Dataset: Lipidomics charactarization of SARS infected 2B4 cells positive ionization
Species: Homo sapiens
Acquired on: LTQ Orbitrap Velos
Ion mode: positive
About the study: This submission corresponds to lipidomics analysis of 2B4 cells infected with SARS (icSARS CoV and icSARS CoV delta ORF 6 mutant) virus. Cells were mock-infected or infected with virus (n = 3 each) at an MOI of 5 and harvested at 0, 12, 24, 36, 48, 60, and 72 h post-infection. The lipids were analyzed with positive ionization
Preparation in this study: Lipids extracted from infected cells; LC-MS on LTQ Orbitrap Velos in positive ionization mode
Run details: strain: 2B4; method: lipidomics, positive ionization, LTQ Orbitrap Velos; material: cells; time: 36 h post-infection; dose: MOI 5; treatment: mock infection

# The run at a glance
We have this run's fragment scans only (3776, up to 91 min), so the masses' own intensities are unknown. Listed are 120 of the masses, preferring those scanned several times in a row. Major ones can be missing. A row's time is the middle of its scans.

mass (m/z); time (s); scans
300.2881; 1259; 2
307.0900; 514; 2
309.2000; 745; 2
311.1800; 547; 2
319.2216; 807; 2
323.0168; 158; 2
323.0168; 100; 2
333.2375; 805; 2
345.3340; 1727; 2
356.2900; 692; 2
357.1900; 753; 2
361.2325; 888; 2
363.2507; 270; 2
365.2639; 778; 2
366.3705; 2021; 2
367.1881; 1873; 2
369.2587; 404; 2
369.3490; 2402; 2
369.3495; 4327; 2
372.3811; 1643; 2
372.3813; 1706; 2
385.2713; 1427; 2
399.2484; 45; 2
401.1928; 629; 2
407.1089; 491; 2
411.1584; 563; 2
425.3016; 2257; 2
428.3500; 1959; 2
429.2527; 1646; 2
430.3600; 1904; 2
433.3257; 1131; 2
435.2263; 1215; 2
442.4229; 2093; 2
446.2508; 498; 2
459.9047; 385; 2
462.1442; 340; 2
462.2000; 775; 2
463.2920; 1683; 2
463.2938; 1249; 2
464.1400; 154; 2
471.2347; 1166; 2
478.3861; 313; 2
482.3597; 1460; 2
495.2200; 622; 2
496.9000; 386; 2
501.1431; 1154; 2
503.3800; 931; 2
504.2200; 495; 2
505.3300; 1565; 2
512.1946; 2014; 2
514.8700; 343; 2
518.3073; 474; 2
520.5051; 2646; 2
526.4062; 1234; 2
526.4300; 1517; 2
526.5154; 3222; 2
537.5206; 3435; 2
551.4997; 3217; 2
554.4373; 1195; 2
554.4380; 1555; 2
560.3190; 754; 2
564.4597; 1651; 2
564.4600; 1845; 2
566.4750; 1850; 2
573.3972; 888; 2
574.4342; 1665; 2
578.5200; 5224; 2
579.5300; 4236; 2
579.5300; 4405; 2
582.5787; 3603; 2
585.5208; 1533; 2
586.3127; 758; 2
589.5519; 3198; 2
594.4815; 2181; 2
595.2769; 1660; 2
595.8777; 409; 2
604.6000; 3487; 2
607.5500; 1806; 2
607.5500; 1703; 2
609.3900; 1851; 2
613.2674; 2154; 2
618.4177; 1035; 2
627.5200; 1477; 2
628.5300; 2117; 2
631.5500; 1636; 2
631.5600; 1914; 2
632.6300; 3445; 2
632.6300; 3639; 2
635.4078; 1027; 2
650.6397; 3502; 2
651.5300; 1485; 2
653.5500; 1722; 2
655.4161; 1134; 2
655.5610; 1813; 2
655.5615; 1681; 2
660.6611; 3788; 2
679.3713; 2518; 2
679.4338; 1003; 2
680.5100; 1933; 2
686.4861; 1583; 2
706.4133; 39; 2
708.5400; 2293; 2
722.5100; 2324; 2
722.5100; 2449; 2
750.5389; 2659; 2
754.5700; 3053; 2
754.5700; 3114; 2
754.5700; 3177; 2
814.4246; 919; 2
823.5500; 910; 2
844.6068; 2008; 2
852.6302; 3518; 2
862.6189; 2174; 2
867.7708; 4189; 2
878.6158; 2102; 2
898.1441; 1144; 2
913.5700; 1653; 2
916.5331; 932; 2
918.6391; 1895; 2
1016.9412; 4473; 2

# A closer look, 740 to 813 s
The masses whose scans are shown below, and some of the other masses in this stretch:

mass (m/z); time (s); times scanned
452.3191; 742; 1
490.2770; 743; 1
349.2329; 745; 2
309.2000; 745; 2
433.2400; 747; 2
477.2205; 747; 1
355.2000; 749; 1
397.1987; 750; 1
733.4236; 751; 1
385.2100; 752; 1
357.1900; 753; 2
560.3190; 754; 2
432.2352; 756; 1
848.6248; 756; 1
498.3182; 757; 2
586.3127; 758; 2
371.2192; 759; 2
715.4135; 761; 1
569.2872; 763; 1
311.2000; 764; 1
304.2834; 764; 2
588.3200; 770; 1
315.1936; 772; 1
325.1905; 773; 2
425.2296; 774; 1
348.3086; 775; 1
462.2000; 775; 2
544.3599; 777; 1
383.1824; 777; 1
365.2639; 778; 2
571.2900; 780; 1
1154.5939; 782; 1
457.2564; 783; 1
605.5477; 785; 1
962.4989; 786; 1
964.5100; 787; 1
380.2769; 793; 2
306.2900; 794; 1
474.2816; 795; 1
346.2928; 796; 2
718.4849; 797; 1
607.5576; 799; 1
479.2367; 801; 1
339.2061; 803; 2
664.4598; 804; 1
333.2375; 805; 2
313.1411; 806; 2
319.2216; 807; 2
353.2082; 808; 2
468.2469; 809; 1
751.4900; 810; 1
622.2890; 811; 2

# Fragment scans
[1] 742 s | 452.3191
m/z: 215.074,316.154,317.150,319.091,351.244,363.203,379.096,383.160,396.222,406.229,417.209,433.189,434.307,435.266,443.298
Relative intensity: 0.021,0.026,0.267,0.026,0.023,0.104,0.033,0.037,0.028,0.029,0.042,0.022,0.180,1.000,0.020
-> Ion formula C22H46NO8+; adduct and structure open. This scan alone may not settle the call. Much of the strong signal is not assigned to this ion.

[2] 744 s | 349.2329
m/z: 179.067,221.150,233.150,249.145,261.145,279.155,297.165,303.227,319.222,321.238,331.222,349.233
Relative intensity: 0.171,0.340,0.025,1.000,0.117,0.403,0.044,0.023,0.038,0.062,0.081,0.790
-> Candidate ion formulas, none certain: C19H34NaO4+ 0.39. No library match.

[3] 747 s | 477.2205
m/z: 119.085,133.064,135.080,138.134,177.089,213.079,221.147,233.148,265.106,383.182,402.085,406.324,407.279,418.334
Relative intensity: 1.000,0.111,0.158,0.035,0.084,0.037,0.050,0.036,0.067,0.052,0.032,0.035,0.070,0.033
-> Low-mass fragments fit 135.080 C9H11O+, 119.085 C9H11+. No formula scored well. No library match.

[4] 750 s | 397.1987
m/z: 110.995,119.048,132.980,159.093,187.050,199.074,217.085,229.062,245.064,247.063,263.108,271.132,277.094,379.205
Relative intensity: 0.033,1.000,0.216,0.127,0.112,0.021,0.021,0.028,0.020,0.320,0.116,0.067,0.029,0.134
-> Tentative composition C24H29O5+.

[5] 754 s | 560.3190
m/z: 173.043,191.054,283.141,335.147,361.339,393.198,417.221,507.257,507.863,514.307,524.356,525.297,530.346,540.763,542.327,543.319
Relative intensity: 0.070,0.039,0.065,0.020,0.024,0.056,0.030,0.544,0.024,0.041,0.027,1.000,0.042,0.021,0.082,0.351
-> Tentative composition C31H46NO8+. This scan alone may not settle the call. Much of the strong signal is not assigned to this ion.

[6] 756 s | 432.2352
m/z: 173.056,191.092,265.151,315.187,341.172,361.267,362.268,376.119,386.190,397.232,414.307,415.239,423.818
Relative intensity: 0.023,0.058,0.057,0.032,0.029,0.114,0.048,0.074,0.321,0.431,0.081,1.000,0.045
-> Ion formula C24H34NO6+; adduct and structure open. This scan alone may not settle the call.

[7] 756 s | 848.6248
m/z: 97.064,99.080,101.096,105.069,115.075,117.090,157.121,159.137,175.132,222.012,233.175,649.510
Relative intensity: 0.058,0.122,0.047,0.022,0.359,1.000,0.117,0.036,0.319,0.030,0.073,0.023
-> [M+NH4]+ of C42H86O15, probably CC(O)COC(C)COC(C)COC(C)COC(C)COC(C)COC(C)COC(C)COC(C)COC(C)COC(C)COC(C)COC(C)COC(C)CO. (p = 0.78). Likely class: Organooxygen compounds.
Annotated peaks:
175.132: C9H19O3+
157.121: C9H17O2+
117.090: C6H13O2+
115.075: C6H11O2+
101.096: C6H13O+
99.080: C6H11O+
97.064: C6H9O+
Possible structures for C42H86O15 [M+NH4]+ (probability):
CC(O)COC(C)COC(C)COC(C)COC(C)COC(C)COC(C)COC(C)COC(C)COC(C)COC(C)COC(C)COC(C)COC(C)CO 78%
none of these 22%

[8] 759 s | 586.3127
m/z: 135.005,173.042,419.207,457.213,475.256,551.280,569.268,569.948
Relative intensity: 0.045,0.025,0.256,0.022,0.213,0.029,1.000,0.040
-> Ion formula C36H44NO6+; adduct and structure open. This scan alone may not settle the call. Much of the strong signal is not assigned to this ion.

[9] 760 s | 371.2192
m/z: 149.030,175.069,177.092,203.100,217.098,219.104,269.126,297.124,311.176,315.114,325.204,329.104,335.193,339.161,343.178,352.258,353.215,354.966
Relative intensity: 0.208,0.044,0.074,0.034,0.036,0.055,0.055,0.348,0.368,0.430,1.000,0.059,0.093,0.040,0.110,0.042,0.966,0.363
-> Tentative composition C23H31O4+. This scan alone may not settle the call. Much of the strong signal is not assigned to this ion.

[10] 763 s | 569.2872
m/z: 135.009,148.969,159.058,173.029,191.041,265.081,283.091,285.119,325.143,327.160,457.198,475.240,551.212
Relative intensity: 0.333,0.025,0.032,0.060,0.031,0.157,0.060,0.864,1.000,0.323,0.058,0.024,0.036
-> Tentative composition C36H41O6+. This scan alone may not settle the call. Much of the strong signal is not assigned to this ion.

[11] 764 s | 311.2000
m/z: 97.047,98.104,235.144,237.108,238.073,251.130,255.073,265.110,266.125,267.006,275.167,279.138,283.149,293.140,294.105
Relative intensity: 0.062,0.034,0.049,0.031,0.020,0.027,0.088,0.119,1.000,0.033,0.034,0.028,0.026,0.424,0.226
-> Tentative composition C21H27O2+. This scan alone may not settle the call. Much of the strong signal is not assigned to this ion.

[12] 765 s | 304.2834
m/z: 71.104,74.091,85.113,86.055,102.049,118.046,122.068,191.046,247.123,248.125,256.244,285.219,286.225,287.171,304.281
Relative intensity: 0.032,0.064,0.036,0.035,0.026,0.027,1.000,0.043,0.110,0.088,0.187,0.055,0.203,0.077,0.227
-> Tentative composition C17H38NO3+. This scan alone may not settle the call. Much of the strong signal is not assigned to this ion.

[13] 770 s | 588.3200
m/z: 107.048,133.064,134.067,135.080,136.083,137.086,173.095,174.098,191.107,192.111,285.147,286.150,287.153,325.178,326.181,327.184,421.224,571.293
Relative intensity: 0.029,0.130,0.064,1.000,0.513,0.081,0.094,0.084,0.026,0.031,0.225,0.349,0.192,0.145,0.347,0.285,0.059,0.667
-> Neutral losses: NH3 to 571.293. Low-mass fragments fit 135.080 C9H11O+. No formula scored well. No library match.

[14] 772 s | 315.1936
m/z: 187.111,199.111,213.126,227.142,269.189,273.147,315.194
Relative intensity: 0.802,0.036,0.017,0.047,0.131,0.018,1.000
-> [M+H]+, C20H26O3, CC(C)c1ccc2c(c1)C(=O)CC1C(C)(C(=O)O)CCCC21C, 1,4a-dimethyl-9-oxo-7-propan-2-yl-3,4,10,10a-tetrahydro-2H-phenanthrene-1-carboxylic acid [level 2]. Belongs to Lipids and lipid-like molecules > Prenol lipids.
Annotated peaks:
315.194: C20H27O3+ precursor
273.147: C17H21O3+ (loss of C3H6)
269.189: C19H25O+ (loss of CH2O2)
227.142: C16H19O+ (loss of C4H8O2)
213.126: C15H17O+ (loss of C5H10O2)
199.111: C14H15O+ (loss of C6H12O2)
187.111: C13H15O+ (loss of C7H12O2)

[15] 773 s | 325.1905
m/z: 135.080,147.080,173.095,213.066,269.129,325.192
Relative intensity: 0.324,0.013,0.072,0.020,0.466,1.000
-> Neutral losses: C4H8 to 269.129. Low-mass fragments fit 135.080 C9H11O+. Candidate ion formulas, none certain: C18H30O3P+ 0.20; C19H30ClO2+ 0.13. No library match.

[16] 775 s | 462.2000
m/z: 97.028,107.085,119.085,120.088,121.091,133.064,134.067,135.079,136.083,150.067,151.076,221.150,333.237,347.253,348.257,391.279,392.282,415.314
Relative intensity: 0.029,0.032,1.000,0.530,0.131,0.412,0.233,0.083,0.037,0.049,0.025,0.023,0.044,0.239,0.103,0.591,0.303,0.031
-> Tentative composition C26H28N3O5+. This scan alone may not settle the call. (p = 0.78).
Annotated peaks:
135.079: C9H11O+
133.064: C9H9O+
119.085: C9H11+

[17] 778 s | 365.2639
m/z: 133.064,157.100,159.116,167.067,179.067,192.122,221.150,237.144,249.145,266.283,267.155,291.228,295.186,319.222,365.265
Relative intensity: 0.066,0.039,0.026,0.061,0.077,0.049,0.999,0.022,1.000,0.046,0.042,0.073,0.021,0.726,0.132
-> Neutral losses: C2H6O to 319.222. Candidate ion formulas, none certain: C20H36F3O2+ 0.19; C20H38NaO4+ 0.10. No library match.

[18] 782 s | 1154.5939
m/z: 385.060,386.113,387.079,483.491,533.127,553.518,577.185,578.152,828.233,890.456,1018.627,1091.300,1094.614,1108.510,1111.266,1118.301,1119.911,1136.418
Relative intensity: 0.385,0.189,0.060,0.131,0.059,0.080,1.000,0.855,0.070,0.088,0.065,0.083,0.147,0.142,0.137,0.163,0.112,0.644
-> Tentative composition C72H84NO12+. This ion alone may not settle the call. Much of the strong signal is not assigned to this ion.

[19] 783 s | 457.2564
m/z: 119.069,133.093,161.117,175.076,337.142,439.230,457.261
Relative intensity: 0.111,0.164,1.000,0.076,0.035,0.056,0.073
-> Tentative composition C27H37O6+. This scan alone may not settle the call. (p = 0.68).
Annotated peaks:
457.261: C27H37O6+ precursor
161.117: C8H17O3+

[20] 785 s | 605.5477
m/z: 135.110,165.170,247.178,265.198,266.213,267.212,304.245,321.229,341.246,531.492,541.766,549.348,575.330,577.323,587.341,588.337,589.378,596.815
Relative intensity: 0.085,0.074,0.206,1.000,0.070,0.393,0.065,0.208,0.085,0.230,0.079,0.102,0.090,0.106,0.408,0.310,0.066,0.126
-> Ion formula C39H73O4+; adduct and structure open. This scan alone may not settle the call.

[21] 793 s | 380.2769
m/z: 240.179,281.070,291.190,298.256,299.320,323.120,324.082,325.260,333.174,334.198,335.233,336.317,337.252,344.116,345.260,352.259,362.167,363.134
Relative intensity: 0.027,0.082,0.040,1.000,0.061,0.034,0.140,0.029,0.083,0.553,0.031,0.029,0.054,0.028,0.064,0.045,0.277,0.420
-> Tentative composition C22H38NO4+. This scan alone may not settle the call. Much of the strong signal is not assigned to this ion.

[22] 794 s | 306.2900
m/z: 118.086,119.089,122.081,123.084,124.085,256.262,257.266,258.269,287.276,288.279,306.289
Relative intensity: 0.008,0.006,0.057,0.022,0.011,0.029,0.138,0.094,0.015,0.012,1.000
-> No formula scored well. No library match.

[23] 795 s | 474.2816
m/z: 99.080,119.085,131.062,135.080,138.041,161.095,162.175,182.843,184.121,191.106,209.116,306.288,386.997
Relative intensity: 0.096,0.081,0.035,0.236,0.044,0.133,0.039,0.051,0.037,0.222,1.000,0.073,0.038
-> Likely formula C27H36O6 ([M+NH4]+, ion C27H40NO6+). (p = 0.85). Likely class: Benzene and substituted derivatives.
Annotated peaks:
209.116: C12H17O3+
191.106: C12H15O2+
161.095: C11H13O+
135.080: C9H11O+
119.085: C9H11+
99.080: C6H11O+

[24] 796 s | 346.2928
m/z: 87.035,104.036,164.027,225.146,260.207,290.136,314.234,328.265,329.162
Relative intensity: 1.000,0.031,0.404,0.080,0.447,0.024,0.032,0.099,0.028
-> Ion formula C19H40NO4+; adduct and structure open. This scan alone may not settle the call. Much of the strong signal is not assigned to this ion.

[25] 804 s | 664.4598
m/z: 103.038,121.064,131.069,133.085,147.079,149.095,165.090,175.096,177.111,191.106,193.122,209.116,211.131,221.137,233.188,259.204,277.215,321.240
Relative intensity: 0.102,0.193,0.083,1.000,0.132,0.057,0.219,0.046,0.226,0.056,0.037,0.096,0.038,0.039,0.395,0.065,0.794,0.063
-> Likely formula C34H62O11 ([M+NH4]+, ion C34H66NO11+). (p = 0.97). Likely class: Benzene and substituted derivatives.
Annotated peaks:
321.240: C20H33O3+
277.215: C18H29O2+
259.204: C18H27O+
233.188: C16H25O+
209.116: C12H17O3+
191.106: C12H15O2+
177.111: C8H17O4+
175.096: C8H15O4+
165.090: C10H13O2+
149.095: C10H13O+
147.079: C10H11O+
133.085: C6H13O3+
131.069: C6H11O3+
121.064: C8H9O+
103.038: C4H7O3+
Possible structures for C34H62O11 [M+NH4]+ (probability):
Oxtoxynol-10, CC(C)(C)CC(C)(C)c1ccc(OCCOCCOCCOCCOCCOCCOCCOCCOCCOCCO)cc1 47%
CCCCCCCCc1ccc(OCCOCCOCCOCCOCCOCCOCCOCCOCCOCCO)cc1 9%
CCCCCC(C)(C)c1ccc(OCCOCCOCCOCCOCCOCCOCCOCCOCCOCCO)cc1 3%
none of these 41%

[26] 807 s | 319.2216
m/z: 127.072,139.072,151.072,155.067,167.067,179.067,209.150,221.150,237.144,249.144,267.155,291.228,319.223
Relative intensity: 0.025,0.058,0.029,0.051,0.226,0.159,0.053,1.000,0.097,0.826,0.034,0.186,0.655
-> Neutral losses: CO to 291.228. No formula scored well. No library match.

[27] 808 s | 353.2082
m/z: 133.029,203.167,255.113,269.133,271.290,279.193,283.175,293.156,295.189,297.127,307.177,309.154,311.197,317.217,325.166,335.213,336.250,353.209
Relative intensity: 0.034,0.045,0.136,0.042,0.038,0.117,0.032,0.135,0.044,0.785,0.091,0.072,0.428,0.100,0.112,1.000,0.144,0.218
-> Ion formula C23H29O3+; adduct and structure open. This scan alone may not settle the call. Much of the strong signal is not assigned to this ion.

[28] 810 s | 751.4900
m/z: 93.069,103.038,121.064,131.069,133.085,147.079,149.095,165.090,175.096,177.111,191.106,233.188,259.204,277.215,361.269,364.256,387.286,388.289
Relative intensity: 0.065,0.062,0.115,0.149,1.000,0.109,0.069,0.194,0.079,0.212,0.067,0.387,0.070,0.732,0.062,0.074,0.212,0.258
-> Low-mass fragments fit 133.085 C6H13O3+, 131.069 C6H11O3+, 121.064 C8H9O+, 103.038 C4H7O3+, 93.069 C7H9+. No formula scored well. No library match.

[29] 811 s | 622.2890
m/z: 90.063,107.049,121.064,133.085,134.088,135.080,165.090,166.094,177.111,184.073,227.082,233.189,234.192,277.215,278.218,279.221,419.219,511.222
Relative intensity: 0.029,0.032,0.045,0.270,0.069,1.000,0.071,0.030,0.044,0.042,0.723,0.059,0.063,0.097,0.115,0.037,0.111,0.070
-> Likely formula C36H41ClO6 ([M+NH4]+, ion C36H45ClNO6+). (p = 0.91). Likely class: Benzene and substituted derivatives.
Annotated peaks:
511.222: C30H36ClO5+ (loss of C6H9NO)
419.219: C27H31O4+
277.215: C18H29O2+
233.189: C16H25O+
227.082: C12H16ClO2+
165.090: C10H13O2+
135.080: C9H11O+
121.064: C8H9O+
Possible structures for C36H41ClO6 [M+NH4]+ (probability):
CC(C)(c1ccc(O)cc1)c1ccc(OCC(O)COc2ccc(C(C)(C)c3ccc(OCC(O)CCl)cc3)cc2)cc1 (in silico) 23%
none of these 77%

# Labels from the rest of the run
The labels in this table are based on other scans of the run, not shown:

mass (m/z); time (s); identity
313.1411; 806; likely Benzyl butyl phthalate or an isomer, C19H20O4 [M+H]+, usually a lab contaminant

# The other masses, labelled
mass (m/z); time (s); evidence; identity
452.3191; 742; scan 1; probably C22H46NO8+ (the spectrum may be mixed)
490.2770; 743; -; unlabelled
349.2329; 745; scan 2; unlabelled
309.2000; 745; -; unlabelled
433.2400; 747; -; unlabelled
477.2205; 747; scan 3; unlabelled
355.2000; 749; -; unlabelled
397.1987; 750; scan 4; tentatively C24H29O5+
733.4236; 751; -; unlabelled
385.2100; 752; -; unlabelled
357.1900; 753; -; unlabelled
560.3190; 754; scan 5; tentatively C31H46NO8+ (the spectrum may be mixed)
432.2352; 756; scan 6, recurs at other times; probably C24H34NO6+ (perhaps background, or a peak's tail)
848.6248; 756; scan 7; likely CC(O)COC(C)COC(C)COC(C)COC(C)COC(C)COC(C)COC(C)COC(C)COC(C)COC(C)COC(C)COC(C)COC(C)CO, C42H86O15 [M+NH4]+, usually a lab contaminant
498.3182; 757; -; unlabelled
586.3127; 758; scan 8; probably C36H44NO6+ (the spectrum may be mixed)
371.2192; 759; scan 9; tentatively C23H31O4+ (the spectrum may be mixed)
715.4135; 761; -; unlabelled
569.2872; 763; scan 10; tentatively C36H41O6+ (the spectrum may be mixed)
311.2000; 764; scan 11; tentatively C21H27O2+ (the spectrum may be mixed)
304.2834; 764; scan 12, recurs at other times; tentatively C17H38NO3+ (the spectrum may be mixed) (perhaps background, or a peak's tail)
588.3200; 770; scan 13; unlabelled
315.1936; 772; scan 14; putatively 1,4a-dimethyl-9-oxo-7-propan-2-yl-3,4,10,10a-tetrahydro-2H-phenanthrene-1-carboxylic acid, C20H26O3 [M+H]+
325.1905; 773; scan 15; unlabelled
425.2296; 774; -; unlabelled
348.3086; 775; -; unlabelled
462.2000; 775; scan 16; tentatively C26H28N3O5+
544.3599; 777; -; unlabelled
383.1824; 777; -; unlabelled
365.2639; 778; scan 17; unlabelled
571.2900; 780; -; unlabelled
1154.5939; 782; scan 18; tentatively C72H84NO12+ (the spectrum may be mixed)
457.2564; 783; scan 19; tentatively C27H37O6+
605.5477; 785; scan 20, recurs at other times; probably C39H73O4+ (perhaps background, or a peak's tail)
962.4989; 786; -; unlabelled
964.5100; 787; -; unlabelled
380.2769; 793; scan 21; tentatively C22H38NO4+ (the spectrum may be mixed)
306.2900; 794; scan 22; unlabelled
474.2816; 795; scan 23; probably C27H36O6 [M+NH4]+
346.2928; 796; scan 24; probably C19H40NO4+ (the spectrum may be mixed)
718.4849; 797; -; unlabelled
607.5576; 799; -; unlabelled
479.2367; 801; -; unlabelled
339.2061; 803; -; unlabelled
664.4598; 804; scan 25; probably C34H62O11 [M+NH4]+
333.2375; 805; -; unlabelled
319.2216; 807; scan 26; unlabelled
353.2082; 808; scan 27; probably C23H29O3+ (the spectrum may be mixed)
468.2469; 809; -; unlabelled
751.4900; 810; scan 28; unlabelled
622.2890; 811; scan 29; probably C36H41ClO6 [M+NH4]+